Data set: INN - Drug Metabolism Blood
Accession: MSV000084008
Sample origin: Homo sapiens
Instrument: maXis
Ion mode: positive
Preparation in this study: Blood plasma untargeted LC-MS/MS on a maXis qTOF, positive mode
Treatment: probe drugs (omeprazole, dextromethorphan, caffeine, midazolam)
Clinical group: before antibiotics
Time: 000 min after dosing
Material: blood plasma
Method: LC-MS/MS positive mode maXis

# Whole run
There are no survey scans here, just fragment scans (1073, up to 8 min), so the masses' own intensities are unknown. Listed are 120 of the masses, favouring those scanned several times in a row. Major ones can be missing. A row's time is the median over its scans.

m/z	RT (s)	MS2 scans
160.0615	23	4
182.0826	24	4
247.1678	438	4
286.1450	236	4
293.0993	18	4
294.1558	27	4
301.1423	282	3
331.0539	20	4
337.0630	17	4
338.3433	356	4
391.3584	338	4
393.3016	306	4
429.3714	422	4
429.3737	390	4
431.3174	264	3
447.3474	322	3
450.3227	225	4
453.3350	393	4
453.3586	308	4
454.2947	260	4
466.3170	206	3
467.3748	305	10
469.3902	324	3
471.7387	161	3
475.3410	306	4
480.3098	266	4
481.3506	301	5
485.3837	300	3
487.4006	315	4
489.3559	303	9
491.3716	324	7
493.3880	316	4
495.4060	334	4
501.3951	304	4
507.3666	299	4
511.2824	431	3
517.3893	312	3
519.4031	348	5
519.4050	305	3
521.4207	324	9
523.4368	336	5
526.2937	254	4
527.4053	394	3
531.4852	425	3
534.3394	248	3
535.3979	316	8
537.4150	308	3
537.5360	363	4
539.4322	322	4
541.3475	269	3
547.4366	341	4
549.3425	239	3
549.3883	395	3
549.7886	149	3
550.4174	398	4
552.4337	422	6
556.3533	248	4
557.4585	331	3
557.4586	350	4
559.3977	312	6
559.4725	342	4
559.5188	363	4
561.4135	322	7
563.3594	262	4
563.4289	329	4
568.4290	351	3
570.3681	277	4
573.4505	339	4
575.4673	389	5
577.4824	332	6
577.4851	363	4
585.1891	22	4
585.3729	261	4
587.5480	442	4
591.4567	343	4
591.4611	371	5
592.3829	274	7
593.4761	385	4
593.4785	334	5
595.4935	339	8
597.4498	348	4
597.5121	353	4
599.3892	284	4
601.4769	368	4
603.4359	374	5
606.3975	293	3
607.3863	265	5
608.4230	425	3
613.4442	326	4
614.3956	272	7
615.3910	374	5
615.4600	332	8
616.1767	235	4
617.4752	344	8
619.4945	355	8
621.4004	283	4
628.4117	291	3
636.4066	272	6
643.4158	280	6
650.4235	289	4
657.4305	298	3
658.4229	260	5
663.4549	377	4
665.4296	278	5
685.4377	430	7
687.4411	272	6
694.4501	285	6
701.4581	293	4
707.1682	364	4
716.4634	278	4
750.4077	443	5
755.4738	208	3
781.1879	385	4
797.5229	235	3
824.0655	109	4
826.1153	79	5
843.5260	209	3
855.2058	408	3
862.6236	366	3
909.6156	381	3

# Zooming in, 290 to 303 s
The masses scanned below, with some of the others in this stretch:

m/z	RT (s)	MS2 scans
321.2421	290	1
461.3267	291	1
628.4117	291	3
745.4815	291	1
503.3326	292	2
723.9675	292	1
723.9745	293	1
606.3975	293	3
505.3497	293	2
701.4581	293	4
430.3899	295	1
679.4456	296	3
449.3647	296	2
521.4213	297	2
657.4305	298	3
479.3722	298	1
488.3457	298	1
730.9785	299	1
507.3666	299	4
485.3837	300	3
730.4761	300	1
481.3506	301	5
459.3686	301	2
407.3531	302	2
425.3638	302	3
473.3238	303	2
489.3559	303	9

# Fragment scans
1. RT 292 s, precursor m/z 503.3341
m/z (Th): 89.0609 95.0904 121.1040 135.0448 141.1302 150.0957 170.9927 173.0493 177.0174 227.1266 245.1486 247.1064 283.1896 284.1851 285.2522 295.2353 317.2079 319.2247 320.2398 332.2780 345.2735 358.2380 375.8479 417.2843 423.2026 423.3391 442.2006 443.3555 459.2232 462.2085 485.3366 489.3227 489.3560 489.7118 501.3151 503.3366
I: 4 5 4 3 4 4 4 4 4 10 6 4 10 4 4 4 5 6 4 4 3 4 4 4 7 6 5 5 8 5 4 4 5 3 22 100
Fragments with one fitting formula: 89.0609 C4H9O2+. Often a marker: 89.0609 (polyethylene glycol unit); isomers are possible. Ranked ion formulas (unconfirmed): C25H47N2O8+ 0.14. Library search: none.

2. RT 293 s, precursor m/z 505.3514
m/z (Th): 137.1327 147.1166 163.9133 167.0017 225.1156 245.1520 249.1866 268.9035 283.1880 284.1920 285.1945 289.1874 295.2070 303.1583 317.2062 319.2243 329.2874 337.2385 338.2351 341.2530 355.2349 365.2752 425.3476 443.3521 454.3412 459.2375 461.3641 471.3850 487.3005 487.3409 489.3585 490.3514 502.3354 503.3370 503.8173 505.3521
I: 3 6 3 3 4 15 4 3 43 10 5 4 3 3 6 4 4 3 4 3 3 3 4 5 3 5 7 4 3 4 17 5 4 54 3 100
Ion formula probably C28H50NaO6+. A better scan would help confirm this.

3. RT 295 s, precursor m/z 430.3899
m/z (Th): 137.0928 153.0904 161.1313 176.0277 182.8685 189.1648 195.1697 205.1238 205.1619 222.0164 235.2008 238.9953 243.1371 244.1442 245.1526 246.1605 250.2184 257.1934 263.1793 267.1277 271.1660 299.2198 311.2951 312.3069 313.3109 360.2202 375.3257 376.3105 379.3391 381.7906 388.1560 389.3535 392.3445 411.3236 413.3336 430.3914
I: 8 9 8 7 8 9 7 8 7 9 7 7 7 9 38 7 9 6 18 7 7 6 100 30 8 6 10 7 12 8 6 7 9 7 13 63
Ion formula probably C25H52NO4+.

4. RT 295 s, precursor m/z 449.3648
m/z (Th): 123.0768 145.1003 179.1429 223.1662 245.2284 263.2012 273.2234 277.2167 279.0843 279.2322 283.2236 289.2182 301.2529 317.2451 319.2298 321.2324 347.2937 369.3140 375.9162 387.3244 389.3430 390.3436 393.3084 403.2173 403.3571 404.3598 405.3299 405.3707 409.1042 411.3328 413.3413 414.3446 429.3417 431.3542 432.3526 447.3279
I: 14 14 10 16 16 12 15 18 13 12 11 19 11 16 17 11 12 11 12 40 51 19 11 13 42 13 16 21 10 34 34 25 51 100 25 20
Ion formula probably C28H49O4+.
Peak assignments:
  431.3542 C28H47O3+ (H2O lost)
  413.3413 C28H45O2+ (2 H2O lost)
  405.3707 C27H49O2+ (CO2 lost)
  403.3571 C27H47O2+ (CH2O2 lost)
  389.3430 C26H45O2+ (C2H4O2 lost)
  387.3244 C26H43O2+ (C2H6O2 lost)
  369.3140 C26H41O+
  347.2937 C23H39O2+
  319.2298 C20H31O3+
  317.2451 C21H33O2+
  301.2529 C21H33O+
  289.2182 C19H29O2+
  283.2236 C17H31O3+
  279.2322 C18H31O2+
  277.2167 C18H29O2+
  273.2234 C19H29O+
  263.2012 C17H27O2+
  245.2284 C18H29+
  179.1429 C12H19O+
  145.1003 C11H13+
Structure candidates for C28H48O4 [M+H]+, most likely first:
  ergost-7-ene-3beta, 5alpha, 6beta, 9alpha-tetrol, CC(C)C(C)CCC(C)C1CCC2C3=CC(O)C4(O)CC(O)CCC4(C)C3(O)CCC21C 8%
  CC(C)C(C)CCC(C)C1CCC2C3C(CCC12C)C1(C)CCC(O)CC1(O)C3C(=O)O 5%
  other 87%

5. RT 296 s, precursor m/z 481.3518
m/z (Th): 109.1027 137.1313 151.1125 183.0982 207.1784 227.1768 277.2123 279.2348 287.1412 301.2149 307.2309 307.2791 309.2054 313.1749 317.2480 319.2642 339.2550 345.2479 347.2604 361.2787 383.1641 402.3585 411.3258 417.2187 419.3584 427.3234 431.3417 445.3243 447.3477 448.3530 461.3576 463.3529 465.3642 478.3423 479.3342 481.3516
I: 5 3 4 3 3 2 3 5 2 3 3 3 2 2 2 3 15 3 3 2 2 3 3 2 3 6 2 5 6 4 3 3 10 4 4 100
Precursor loses 3 H2O to 427.3234. Fragments with one fitting formula: 109.1027 C8H13+. No confident formula. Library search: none.

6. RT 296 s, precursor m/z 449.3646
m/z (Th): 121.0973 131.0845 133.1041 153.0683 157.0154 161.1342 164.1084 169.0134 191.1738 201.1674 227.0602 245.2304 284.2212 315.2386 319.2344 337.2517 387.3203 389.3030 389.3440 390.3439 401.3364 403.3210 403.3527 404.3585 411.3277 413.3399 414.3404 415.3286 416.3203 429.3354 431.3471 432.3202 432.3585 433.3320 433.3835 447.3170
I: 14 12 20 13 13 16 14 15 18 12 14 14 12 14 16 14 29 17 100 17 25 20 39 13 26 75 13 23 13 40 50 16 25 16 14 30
Ion formula probably C28H49O4+.

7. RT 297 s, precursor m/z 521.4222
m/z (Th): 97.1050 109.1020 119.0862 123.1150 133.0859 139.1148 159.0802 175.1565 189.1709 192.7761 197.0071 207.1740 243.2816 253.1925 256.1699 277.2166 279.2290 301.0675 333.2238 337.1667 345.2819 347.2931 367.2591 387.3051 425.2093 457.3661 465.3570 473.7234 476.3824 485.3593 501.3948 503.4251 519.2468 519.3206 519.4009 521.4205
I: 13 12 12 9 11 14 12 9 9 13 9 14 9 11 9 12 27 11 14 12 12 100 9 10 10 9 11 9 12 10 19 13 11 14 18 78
Ion formula probably C32H57O5+. A better scan would help confirm this.
Peak assignments:
  521.4205 C32H57O5+ precursor
  465.3570 C28H49O5+ (C4H8 lost)
  457.3661 C30H49O3+
  347.2931 C23H39O2+
  345.2819 C23H37O2+
  279.2290 C18H31O2+
  277.2166 C18H29O2+
  253.1925 C19H25+
  207.1740 C14H23O+
  159.0802 C11H11O+
  123.1150 C9H15+
  119.0862 C9H11+
  109.1020 C8H13+
Structure candidates for C32H56O5 [M+H]+, most likely first:
  CCCCCCCCOC(=O)CCC(C)C1CCC2C3C(O)CC4CC(O)CCC4(C)C3CC(O)C12C 11%
  other 89%

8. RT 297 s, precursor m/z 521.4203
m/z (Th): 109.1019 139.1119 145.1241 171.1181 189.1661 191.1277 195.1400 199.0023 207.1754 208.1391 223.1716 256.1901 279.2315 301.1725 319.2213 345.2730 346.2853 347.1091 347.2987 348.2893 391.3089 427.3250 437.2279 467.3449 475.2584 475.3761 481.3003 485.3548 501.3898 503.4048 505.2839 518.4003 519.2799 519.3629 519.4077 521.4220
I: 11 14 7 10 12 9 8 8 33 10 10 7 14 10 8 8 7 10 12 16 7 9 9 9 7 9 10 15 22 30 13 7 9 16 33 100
Ion formula probably C32H57O5+. A better scan would help confirm this.

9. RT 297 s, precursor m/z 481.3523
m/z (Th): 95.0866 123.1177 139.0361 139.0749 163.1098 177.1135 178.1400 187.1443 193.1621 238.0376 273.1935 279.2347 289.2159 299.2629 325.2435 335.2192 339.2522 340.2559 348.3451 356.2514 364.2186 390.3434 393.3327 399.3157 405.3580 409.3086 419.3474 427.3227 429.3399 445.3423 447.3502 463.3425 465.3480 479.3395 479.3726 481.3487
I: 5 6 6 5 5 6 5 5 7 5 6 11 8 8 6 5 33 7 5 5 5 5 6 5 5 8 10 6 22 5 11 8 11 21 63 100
Precursor loses H2O to 463.3425, 3 H2O to 427.3227. Fragments with one fitting formula: 123.1177 C9H15+, 95.0866 C7H11+. No confident formula. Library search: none.

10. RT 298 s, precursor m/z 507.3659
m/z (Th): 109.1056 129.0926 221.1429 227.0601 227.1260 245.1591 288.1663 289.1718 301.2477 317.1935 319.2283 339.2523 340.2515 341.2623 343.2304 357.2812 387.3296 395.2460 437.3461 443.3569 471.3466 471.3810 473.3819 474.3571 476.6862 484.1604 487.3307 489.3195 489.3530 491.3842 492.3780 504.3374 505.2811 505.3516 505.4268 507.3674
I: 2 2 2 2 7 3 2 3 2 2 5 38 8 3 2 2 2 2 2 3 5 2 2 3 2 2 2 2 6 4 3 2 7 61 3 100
Ion formula probably C28H52NaO6+. A better scan would help confirm this.

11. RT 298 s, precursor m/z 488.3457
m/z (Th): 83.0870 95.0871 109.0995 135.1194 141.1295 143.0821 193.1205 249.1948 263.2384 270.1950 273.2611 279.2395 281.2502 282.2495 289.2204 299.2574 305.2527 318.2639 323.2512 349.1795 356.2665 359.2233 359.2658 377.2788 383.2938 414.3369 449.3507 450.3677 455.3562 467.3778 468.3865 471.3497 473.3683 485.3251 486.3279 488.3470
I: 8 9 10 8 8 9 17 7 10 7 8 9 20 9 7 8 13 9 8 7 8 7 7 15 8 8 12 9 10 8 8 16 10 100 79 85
Fragments with one fitting formula: 95.0871 C7H11+, 83.0870 C6H11+. No confident formula. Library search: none.

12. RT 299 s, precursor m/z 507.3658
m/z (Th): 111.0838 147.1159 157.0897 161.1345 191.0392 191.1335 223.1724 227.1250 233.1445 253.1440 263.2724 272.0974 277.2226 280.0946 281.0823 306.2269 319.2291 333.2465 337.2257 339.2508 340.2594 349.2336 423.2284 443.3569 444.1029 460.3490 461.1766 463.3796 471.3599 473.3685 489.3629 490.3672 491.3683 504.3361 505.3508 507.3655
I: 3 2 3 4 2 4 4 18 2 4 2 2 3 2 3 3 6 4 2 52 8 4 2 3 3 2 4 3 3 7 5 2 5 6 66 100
Ion formula probably C28H52NaO6+. A better scan would help confirm this.
Peak assignments:
  507.3655 C28H52NaO6+ precursor
  463.3796 C27H52NaO4+ (CO2 lost)
  349.2336 C19H34NaO4+
  227.1250 C10H20NaO4+

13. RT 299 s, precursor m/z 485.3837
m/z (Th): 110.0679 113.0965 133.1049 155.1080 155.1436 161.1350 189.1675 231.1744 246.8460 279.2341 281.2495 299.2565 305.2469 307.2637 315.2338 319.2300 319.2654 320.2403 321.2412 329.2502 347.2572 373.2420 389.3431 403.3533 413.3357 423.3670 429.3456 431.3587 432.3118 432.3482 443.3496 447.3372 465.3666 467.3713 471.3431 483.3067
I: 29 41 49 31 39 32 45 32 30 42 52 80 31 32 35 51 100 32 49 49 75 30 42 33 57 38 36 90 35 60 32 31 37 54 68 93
Precursor loses H2O to 467.3713. No confident formula. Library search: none.

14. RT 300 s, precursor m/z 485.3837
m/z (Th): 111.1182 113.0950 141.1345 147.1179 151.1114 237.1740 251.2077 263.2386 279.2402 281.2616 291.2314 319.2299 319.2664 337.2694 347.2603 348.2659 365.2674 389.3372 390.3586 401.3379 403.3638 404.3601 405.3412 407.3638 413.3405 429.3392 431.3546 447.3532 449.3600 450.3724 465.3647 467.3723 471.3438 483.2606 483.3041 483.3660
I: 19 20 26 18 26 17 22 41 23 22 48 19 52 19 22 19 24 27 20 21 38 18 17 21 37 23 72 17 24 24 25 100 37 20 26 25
Precursor loses H2O to 467.3723, 2 H2O to 449.3600, 3 H2O to 431.3546. Fragments with one fitting formula: 111.1182 C8H15+. Ranked ion formulas (unconfirmed): C29H49N4O2+ 0.12. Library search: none.

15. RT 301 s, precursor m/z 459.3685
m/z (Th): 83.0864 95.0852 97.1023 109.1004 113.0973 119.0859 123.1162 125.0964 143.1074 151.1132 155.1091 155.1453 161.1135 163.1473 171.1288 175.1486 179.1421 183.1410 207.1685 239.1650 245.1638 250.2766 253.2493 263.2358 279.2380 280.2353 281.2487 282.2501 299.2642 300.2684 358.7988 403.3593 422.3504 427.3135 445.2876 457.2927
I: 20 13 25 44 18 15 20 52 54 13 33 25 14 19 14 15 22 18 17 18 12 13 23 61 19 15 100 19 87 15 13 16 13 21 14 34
Ion formula probably C26H51O6+.

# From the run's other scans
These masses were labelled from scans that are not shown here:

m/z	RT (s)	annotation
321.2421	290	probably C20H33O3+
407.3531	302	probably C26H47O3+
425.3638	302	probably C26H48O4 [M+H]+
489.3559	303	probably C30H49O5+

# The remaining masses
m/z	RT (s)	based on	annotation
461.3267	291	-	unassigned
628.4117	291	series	likely a PEG-type polymer or detergent, one of a series with steps of C2H4O
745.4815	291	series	likely a PEG-type polymer or detergent, one of a series with steps of C2H4O
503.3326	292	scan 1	unassigned
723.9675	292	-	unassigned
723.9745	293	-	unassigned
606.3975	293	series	likely a PEG-type polymer or detergent, one of a series with steps of C2H4O
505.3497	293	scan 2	tentatively C28H50NaO6+
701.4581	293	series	likely a PEG-type polymer or detergent, one of a series with steps of C2H4O
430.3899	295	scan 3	tentatively C25H52NO4+
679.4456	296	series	likely a PEG-type polymer or detergent, one of a series with steps of C2H4O
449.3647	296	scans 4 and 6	tentatively C28H49O4+
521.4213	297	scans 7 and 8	tentatively C32H57O5+
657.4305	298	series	likely a PEG-type polymer or detergent, one of a series with steps of C2H4O
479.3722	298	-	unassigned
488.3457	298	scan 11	unassigned
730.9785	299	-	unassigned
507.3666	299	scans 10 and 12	tentatively C28H52NaO6+
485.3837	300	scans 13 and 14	unassigned
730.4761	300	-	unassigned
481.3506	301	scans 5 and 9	unassigned
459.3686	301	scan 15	tentatively C26H51O6+
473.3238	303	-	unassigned